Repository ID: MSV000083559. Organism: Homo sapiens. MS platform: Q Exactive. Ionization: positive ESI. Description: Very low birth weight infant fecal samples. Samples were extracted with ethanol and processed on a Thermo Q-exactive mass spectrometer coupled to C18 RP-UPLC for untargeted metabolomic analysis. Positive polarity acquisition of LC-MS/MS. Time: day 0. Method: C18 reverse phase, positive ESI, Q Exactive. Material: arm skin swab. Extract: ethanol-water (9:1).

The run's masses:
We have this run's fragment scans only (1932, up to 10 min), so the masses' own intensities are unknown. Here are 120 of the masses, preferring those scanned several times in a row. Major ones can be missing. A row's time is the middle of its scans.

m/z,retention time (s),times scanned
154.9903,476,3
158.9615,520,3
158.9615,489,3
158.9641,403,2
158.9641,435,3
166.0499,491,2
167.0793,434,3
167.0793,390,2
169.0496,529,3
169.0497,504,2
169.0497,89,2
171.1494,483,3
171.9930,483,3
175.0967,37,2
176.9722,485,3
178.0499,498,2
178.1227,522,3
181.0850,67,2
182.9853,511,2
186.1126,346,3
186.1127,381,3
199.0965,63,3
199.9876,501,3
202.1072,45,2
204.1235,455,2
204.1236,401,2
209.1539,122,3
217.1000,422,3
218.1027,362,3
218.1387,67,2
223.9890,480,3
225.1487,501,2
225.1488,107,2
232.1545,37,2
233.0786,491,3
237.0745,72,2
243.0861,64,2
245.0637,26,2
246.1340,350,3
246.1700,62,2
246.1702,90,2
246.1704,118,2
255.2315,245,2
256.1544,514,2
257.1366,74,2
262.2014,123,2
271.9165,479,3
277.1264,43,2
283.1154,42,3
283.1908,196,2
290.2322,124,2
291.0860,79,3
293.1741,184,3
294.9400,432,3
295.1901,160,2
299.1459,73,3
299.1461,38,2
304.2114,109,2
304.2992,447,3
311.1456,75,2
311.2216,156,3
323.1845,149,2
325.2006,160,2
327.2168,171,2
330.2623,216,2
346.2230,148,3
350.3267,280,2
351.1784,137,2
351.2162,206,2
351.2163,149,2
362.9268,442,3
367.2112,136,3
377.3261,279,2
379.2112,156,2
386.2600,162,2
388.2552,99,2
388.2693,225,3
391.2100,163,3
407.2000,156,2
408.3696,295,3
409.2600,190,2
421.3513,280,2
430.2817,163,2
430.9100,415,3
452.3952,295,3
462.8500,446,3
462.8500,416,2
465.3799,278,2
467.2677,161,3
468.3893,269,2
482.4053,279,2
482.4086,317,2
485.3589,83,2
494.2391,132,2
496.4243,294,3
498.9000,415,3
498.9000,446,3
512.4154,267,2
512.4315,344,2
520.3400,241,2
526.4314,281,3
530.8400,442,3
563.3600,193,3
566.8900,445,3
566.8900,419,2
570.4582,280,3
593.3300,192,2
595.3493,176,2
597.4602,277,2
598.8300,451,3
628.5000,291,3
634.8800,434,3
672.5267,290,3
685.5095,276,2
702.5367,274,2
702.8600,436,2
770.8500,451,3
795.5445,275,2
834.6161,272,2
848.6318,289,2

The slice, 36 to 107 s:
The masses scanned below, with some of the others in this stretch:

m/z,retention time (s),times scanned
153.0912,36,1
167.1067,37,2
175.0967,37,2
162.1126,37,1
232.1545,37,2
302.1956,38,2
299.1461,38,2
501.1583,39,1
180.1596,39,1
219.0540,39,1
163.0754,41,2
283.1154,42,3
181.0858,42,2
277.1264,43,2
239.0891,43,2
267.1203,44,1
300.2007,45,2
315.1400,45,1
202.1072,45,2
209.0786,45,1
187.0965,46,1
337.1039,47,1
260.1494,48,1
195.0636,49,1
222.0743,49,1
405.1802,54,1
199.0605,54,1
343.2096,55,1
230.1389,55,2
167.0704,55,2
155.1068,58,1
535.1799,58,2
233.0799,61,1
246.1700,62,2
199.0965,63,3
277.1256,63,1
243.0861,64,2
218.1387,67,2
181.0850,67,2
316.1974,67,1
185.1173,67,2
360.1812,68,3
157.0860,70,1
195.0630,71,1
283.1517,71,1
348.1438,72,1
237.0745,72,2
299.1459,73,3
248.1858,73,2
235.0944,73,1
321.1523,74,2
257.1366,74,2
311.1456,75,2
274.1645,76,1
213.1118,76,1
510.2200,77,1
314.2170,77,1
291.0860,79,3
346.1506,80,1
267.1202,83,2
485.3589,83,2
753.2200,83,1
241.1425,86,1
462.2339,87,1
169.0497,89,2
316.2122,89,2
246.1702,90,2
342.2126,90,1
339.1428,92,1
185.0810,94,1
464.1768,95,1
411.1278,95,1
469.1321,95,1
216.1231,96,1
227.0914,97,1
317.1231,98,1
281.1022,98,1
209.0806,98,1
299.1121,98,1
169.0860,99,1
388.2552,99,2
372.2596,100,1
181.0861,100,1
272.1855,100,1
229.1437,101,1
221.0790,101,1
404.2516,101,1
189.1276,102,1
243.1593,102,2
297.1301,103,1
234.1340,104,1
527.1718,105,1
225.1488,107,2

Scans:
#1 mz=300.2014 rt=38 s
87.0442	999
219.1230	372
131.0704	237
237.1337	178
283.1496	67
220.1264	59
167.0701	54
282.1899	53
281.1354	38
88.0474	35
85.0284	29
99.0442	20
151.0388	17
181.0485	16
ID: Fragments: 219.1230 C10H19O5+, 131.0704 C6H11O3+, 87.0442 C4H7O2+. Tentatively Hexaethylene glycol, OCCOCCOCCOCCOCCOCCO (C12H26O7, [M+NH4]+).
Candidates for C12H26O7 [M+NH4]+, with the chance of each:
- Hexaethylene glycol, OCCOCCOCCOCCOCCOCCO, p=0.59
- something else, p=0.41

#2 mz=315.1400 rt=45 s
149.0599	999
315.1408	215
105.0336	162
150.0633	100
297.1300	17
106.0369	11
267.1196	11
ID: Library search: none. Tentative formulas, best first: C10H23N2O9+ 0.11.

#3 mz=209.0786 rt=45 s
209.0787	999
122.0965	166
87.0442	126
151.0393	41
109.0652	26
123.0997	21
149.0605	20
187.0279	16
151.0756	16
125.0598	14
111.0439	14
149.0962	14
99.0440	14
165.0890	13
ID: The ion is C9H14NaO4+. This ion alone may not settle the call.

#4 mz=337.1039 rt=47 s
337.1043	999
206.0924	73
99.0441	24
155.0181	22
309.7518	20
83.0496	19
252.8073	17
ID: Tentative composition C18H18NaO5+. A better scan would help confirm this.

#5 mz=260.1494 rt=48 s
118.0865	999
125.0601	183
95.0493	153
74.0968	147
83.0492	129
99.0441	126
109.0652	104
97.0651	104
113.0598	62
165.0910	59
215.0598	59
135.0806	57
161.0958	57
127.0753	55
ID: Tentative composition C12H22NO5+. A better scan would help confirm this.
Candidates, with the chance of each:
- COC(=O)CC1CCC2NCC(O)COCC2O1 as [M+H]+, p=0.07
- CC(=O)OC1C=COC2COC(C)(C)OCC12 as [M+NH4]+, p=0.04
- something else, p=0.89

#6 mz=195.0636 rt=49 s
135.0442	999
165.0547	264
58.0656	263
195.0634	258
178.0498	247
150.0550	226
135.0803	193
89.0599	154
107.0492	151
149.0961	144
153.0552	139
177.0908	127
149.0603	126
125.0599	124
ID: Assigned ions: 165.0547 C9H9O3+, 153.0552 C8H9O3+, 135.0442 C8H7O2+, 107.0492 C7H7O+. C10H11O4+; most likely C10H10O4 as [M+H]+. No structure assigned.

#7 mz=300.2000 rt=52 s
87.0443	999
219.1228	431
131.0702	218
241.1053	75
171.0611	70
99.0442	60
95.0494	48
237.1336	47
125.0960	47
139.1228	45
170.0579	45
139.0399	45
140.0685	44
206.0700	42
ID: Assigned product ions: 219.1228 C10H19O5+, 131.0702 C6H11O3+, 87.0443 C4H7O2+. Tentatively Hexaethylene glycol, OCCOCCOCCOCCOCCOCCO (C12H26O7, [M+NH4]+).
Candidates for C12H26O7 [M+NH4]+, with the chance of each:
- Hexaethylene glycol, OCCOCCOCCOCCOCCOCCO, p=0.59
- something else, p=0.41

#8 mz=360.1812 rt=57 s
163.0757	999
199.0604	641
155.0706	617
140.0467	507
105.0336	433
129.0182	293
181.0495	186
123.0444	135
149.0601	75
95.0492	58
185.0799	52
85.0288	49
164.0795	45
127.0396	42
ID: Fragments: 199.0604 C9H11O5+, 163.0757 C10H11O2+. Tentative composition C20H26NO5+.
Candidates for C20H22O5 [M+NH4]+, with the chance of each:
- Di(propylene glycol) dibenzoate, CC(COCC(C)OC(=O)c1ccccc1)OC(=O)c1ccccc1, p=0.31
- 2-(2-benzoyloxypropoxy)propyl benzoate, CC(COC(=O)c1ccccc1)OCC(C)OC(=O)c1ccccc1, p=0.10
- 3-(3-benzoyloxypropoxy)propyl benzoate, O=C(OCCCOCCCOC(=O)c1ccccc1)c1ccccc1, p=0.09
- 2-(1-benzoyloxypropan-2-yloxy)propyl benzoate, CC(COC(=O)c1ccccc1)OC(C)COC(=O)c1ccccc1, p=0.04
- something else, p=0.46

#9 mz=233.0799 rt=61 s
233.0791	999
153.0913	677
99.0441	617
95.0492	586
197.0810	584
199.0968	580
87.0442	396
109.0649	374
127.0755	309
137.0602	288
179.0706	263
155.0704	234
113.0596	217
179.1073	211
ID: Tentative composition C11H14NaO4+. A better scan would help confirm this.

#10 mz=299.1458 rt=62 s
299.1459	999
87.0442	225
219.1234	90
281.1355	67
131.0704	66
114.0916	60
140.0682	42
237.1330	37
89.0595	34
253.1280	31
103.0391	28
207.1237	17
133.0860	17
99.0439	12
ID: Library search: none. Tentative formulas, best first: C10H23N2O8+ 0.80. The first would be C10H22N2O8 as [M+H]+. Under C10H23N2O8+: assigned product ions: 281.1355 C10H21N2O7+, 131.0704 C6H11O3+, 114.0916 C6H12NO+, 87.0442 C4H7O2+. Mass differences fit H2O to 281.1355.

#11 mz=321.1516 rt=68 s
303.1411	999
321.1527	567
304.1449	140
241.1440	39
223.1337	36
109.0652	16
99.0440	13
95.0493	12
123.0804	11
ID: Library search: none. Tentative formulas, best first: C18H25O3S+ 0.30. Mass differences fit H2O to 303.1411.

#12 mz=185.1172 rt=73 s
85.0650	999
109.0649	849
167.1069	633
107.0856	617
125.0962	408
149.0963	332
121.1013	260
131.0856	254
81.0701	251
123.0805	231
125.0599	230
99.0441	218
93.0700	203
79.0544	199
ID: Peaks explained: 167.1069 C10H15O2+, 109.0649 C7H9O+, 107.0856 C8H11+, 85.0650 C5H9O+. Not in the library, but it fragments like 6-[(2Z)-pent-2-en-1-yl]oxan-2-one (CCC=CCC1CCCC(=O)O1) offset by +15.9949 = +O. Formula C10H16O3, [M+H]+. Treat the relationship as a lead only.

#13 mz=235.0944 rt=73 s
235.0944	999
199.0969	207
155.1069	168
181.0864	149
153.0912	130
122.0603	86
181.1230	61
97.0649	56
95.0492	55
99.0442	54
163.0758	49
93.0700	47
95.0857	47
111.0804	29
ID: The ion is C11H16NaO4+. This ion alone may not settle the call.

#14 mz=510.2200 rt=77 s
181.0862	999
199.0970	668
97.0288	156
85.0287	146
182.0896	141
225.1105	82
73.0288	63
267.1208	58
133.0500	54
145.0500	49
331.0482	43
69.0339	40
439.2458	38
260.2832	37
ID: Fragments: 199.0970 C10H15O4+, 181.0862 C10H13O3+, 97.0288 C5H5O2+, 85.0287 C4H5O2+. C21H36NO13+; most likely C21H32O13 as [M+NH4]+. No structure assigned.

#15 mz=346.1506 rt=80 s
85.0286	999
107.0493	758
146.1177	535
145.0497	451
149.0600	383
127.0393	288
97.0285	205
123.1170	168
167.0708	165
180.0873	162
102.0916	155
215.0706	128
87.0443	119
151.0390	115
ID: The ion is C15H24NO8+.

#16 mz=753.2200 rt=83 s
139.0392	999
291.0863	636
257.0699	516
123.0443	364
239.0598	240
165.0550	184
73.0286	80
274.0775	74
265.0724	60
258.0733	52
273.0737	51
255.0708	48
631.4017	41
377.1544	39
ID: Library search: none. Tentative formulas, best first: C29H41N2O21+ 0.08. Fragments with one fitting formula: 73.0286 C3H5O2+.

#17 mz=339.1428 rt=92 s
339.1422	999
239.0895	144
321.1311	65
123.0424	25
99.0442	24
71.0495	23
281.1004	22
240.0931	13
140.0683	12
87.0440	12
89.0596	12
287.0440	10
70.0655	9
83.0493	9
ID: Fragment formulas: 321.1311 C15H22NaO6+, 239.0895 C10H16NaO5+, 123.0424 C5H8NaO2+. C15H24NaO7+; most likely C15H24O7 as [M+Na]+. No structure assigned.

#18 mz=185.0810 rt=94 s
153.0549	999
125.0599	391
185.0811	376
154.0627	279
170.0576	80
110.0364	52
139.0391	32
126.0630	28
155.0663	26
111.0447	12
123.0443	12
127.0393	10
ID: Losses: CH4O (methanol) to 153.0549. [M+H]+, C9H12O4, COc1cc(O)cc(OC)c1OC, 3,4,5-Trimethoxyphenol [level 2] Isomers are not excluded.

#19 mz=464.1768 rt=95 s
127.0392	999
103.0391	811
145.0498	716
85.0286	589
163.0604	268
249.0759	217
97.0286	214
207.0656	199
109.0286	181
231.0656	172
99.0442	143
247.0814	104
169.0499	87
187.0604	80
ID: Peaks explained: 249.0759 C13H13O5+, 163.0604 C6H11O5+, 145.0498 C6H9O4+, 127.0392 C6H7O3+, 103.0391 C4H7O3+, 85.0286 C4H5O2+. [M+NH4]+ of C19H26O12; a weak lead is COc1cc(OC2OC(COC(=O)CC(C)(O)CC(=O)O)C(O)C(O)C2O)ccc1O or something close to it.
Candidates for C19H26O12 [M+NH4]+, with the chance of each:
- COc1cc(OC2OC(COC(=O)CC(C)(O)CC(=O)O)C(O)C(O)C2O)ccc1O, p=0.28
- something else, p=0.72

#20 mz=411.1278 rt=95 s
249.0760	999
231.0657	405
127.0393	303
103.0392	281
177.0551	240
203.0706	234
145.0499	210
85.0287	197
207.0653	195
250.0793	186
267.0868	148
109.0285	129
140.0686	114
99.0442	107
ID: Elutes with scan 19, and together they fit one molecule, C19H26O12, as [M+NH4]+ there and [M+H-2H2O]+ here. The ion is then C19H23O10+.

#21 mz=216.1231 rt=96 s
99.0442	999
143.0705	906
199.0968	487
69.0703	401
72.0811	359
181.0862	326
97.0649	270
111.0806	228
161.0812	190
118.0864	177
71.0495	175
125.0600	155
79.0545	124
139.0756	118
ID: Peaks explained: 199.0968 C10H15O4+, 143.0705 C7H11O3+, 99.0442 C5H7O2+. The ion is C10H18NO4+.

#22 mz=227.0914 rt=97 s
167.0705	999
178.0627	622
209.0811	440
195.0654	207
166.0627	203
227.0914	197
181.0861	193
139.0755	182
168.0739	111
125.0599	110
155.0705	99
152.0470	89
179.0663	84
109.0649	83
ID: Fragment formulas: 209.0811 C11H13O4+, 195.0654 C10H11O4+, 181.0861 C10H13O3+, 167.0705 C9H11O3+. The ion is C11H15O5+.

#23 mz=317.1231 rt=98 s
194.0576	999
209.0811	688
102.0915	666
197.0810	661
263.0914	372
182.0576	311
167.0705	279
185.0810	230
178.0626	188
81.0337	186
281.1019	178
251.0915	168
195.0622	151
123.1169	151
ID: Fragment formulas: 263.0914 C14H15O5+, 209.0811 C11H13O4+, 197.0810 C10H13O4+. C14H21O8+; most likely C14H20O8 as [M+H]+. No structure assigned.

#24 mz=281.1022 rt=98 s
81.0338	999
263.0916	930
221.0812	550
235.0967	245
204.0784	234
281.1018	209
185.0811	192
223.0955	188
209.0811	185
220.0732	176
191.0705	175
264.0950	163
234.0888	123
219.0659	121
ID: Elutes with scan 23, and the two masses fit one molecule, C14H20O8, as [M+H]+ there and [M+H-2H2O]+ here. That would make the ion C14H17O6+.

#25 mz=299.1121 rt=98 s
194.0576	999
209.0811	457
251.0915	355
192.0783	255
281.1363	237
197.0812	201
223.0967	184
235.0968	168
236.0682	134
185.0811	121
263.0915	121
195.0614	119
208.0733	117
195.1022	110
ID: Comes out with scan 23, and together they fit one molecule, C14H20O8, as [M+H]+ there and [M+H-H2O]+ here. The ion is then C14H19O7+.

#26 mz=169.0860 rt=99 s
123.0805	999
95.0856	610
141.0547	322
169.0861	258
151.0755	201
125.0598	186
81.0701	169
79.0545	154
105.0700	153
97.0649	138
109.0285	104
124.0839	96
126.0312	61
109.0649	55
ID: Fragments: 151.0755 C9H11O2+, 141.0547 C7H9O3+, 125.0598 C7H9O2+, 95.0856 C7H11+. The ion is C9H13O3+.

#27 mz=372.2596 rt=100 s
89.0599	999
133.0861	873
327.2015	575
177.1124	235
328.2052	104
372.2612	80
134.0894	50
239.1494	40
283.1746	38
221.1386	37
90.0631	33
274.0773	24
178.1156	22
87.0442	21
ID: Assigned product ions: 133.0861 C6H13O3+, 89.0599 C4H9O2+. C16H38NO8+; most likely C16H34O8 as [M+NH4]+. No structure assigned.
Candidates for C16H34O8 [M+NH4]+, with the chance of each:
- CCOCCOCCOCCOCCOCCOCCOCCO, p=0.20
- something else, p=0.80

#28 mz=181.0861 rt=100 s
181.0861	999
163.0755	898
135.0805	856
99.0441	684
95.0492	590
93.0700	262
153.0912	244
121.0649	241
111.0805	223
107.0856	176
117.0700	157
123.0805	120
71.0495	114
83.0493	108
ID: Fragments: 163.0755 C10H11O2+, 135.0805 C9H11O+. The ion is C10H13O3+.

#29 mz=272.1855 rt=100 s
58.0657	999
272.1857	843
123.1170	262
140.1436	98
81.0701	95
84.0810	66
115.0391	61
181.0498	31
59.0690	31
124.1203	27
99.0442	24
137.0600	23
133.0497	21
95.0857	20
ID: Fragment formulas: 123.1170 C9H15+, 58.0657 C3H8N+. C14H26NO4+; most likely C14H25NO4 as [M+H]+. No structure assigned. Class: Fatty Acyls.
Candidates for C14H25NO4 [M+H]+, with the chance of each:
- COC(=O)CCC(=O)OC1CC(C)(C)NC(C)(C)C1, p=0.25
- CC1(C)CC(OC(=O)CCCC(=O)O)CC(C)(C)N1, p=0.23
- CC(CC(=O)OC1CC(C)(C)NC(C)(C)C1)C(=O)O, p=0.04
- something else, p=0.48

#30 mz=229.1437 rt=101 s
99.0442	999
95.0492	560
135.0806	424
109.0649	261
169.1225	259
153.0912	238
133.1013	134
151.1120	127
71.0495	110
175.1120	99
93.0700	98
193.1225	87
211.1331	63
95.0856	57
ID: Fragments: 135.0806 C9H11O+, 109.0649 C7H9O+, 99.0442 C5H7O2+, 95.0492 C6H7O+. C12H21O4+; most likely C12H20O4 as [M+H]+. No structure assigned.

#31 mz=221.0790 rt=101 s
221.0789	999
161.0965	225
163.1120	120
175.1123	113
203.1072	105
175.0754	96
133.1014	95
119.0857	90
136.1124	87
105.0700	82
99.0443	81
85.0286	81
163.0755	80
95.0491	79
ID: C10H14NaO4+; most likely C10H14O4 as [M+Na]+. No structure assigned.

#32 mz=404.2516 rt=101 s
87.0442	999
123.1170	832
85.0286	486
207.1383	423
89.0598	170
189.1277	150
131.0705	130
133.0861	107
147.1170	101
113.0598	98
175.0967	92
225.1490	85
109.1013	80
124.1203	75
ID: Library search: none. Formula: undetermined. Fragments with one fitting formula: 147.1170 C11H15+, 123.1170 C9H15+, 89.0598 C4H9O2+, 87.0442 C4H7O2+, 85.0286 C4H5O2+.

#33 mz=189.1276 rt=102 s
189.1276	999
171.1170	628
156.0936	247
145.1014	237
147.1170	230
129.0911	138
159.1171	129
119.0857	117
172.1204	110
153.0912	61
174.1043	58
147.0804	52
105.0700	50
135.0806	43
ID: Fragments: 171.1170 C13H15+, 159.1171 C12H15+, 147.1170 C11H15+, 147.0804 C10H11O+, 145.1014 C11H13+, 119.0857 C9H11+. The ion is C13H17O+.

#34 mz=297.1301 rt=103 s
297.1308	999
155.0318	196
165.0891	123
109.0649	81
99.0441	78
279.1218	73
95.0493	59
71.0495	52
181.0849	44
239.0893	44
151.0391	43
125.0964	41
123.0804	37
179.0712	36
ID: Fragments: 165.0891 C8H14NaO2+, 155.0318 C5H8NaO4+, 109.0649 C7H9O+. C13H22NaO6+; most likely C13H22O6 as [M+Na]+. No structure assigned.

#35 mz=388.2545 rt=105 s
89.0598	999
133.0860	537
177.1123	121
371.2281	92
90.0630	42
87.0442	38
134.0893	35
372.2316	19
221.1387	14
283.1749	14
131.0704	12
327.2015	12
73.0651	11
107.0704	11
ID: Peaks explained: 133.0860 C6H13O3+, 89.0598 C4H9O2+. Tentatively Octaethylene glycol, OCCOCCOCCOCCOCCOCCOCCOCCO (C16H34O9, [M+NH4]+). Class: Organooxygen compounds.
Candidates for C16H34O9 [M+NH4]+, with the chance of each:
- Octaethylene glycol, OCCOCCOCCOCCOCCOCCOCCOCCO, p=0.52
- something else, p=0.48

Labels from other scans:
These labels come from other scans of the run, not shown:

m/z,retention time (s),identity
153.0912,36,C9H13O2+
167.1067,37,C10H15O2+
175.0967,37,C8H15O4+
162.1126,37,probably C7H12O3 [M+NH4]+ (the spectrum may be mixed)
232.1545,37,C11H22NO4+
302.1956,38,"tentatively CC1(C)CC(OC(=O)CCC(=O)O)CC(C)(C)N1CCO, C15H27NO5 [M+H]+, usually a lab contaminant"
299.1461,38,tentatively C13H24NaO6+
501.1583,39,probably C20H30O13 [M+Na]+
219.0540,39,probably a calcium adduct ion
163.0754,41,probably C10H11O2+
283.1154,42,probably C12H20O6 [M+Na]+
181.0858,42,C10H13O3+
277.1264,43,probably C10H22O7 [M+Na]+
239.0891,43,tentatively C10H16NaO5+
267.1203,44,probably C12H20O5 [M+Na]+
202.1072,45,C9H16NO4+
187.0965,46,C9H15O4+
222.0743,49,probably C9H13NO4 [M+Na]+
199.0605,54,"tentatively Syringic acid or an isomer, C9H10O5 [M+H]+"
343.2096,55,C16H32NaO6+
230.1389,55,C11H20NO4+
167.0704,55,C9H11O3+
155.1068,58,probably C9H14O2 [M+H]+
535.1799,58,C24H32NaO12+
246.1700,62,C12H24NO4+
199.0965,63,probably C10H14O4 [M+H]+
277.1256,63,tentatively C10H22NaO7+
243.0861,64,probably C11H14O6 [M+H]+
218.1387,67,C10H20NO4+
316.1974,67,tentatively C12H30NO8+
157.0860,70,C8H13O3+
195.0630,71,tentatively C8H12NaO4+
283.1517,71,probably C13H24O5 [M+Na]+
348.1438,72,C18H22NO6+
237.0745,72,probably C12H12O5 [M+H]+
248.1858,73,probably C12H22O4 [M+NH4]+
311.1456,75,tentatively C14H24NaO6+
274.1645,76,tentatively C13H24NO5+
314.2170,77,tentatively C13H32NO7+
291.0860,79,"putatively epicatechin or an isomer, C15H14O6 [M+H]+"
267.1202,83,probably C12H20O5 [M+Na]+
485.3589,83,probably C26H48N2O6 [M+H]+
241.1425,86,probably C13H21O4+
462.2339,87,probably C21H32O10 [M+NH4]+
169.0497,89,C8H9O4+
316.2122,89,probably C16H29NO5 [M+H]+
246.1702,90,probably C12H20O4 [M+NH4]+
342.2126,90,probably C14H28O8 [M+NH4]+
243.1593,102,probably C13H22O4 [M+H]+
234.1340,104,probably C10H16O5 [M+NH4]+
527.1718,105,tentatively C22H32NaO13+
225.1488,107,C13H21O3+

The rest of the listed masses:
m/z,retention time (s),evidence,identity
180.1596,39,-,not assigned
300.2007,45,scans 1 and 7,"tentatively Hexaethylene glycol, C12H26O7 [M+NH4]+, usually a lab contaminant"
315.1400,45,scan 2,not assigned
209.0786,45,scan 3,probably C9H14NaO4+
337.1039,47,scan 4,tentatively C18H18NaO5+
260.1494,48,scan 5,tentatively C12H22NO5+
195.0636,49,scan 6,probably C10H10O4 [M+H]+
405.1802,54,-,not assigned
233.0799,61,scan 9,tentatively C11H14NaO4+
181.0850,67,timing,probably [M+H-H2O]+ of the molecule that gives 199.0965 (C10H14O4)
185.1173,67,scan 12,probably C10H16O3 [M+H]+
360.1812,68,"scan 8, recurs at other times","tentatively C20H26NO5+ (perhaps background, or a peak's tail)"
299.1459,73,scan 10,not assigned
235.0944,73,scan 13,probably C11H16NaO4+
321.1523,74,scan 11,not assigned
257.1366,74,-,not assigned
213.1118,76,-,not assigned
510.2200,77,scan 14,probably C21H32O13 [M+NH4]+
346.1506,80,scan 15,C15H24NO8+
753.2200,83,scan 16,not assigned
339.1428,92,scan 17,probably C15H24O7 [M+Na]+
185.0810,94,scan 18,"putatively 3,4,5-Trimethoxyphenol, C9H12O4 [M+H]+"
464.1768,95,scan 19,"tentatively COc1cc(OC2OC(COC(=O)CC(C)(O)CC(=O)O)C(O)C(O)C2O)ccc1O or an isomer, C19H26O12 [M+NH4]+"
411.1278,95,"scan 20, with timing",probably [M+H-2H2O]+ of the molecule that gives 464.1768 (C19H26O12)
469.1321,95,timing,probably [M+Na]+ of the molecule that gives 464.1768 (C19H26O12)
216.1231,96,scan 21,C10H18NO4+
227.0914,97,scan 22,C11H15O5+
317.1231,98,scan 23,probably C14H20O8 [M+H]+
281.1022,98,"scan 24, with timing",probably [M+H-2H2O]+ of the molecule that gives 317.1231 (C14H20O8)
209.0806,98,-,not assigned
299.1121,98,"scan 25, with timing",probably [M+H-H2O]+ of the molecule that gives 317.1231 (C14H20O8)
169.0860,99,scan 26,C9H13O3+
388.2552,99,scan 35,"tentatively Octaethylene glycol, C16H34O9 [M+NH4]+, usually a lab contaminant"
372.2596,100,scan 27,"probably C16H34O8 [M+NH4]+, in a PEG-type series, so probably a contaminant"
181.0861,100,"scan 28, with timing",probably [M+H-H2O]+ of the molecule that gives 221.0790 (C10H14O4)
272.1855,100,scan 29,probably C14H25NO4 [M+H]+
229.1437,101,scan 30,probably C12H20O4 [M+H]+
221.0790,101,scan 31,probably C10H14O4 [M+Na]+
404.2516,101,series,"likely an ethoxylated polymer, one of a series with steps of C2H4O"
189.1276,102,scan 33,C13H17O+
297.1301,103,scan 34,probably C13H22O6 [M+Na]+

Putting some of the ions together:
- At 63 s, 2 masses probably come from one molecule, C10H14O4: 199.0965 [M+H]+ and 181.0850 [M+H-H2O]+.
- At 95 s, 3 masses probably come from one molecule, tentatively COc1cc(OC2OC(COC(=O)CC(C)(O)CC(=O)O)C(O)C(O)C2O)ccc1O or an isomer (C19H26O12): 464.1768 [M+NH4]+, 469.1321 [M+Na]+ and 411.1278 [M+H-2H2O]+.
- At 98 s, 3 masses probably come from one molecule, C14H20O8: 317.1231 [M+H]+, 299.1121 [M+H-H2O]+ and 281.1022 [M+H-2H2O]+.
- At 101 s, 2 masses probably come from one molecule, C10H14O4: 221.0790 [M+Na]+ and 181.0861 [M+H-H2O]+.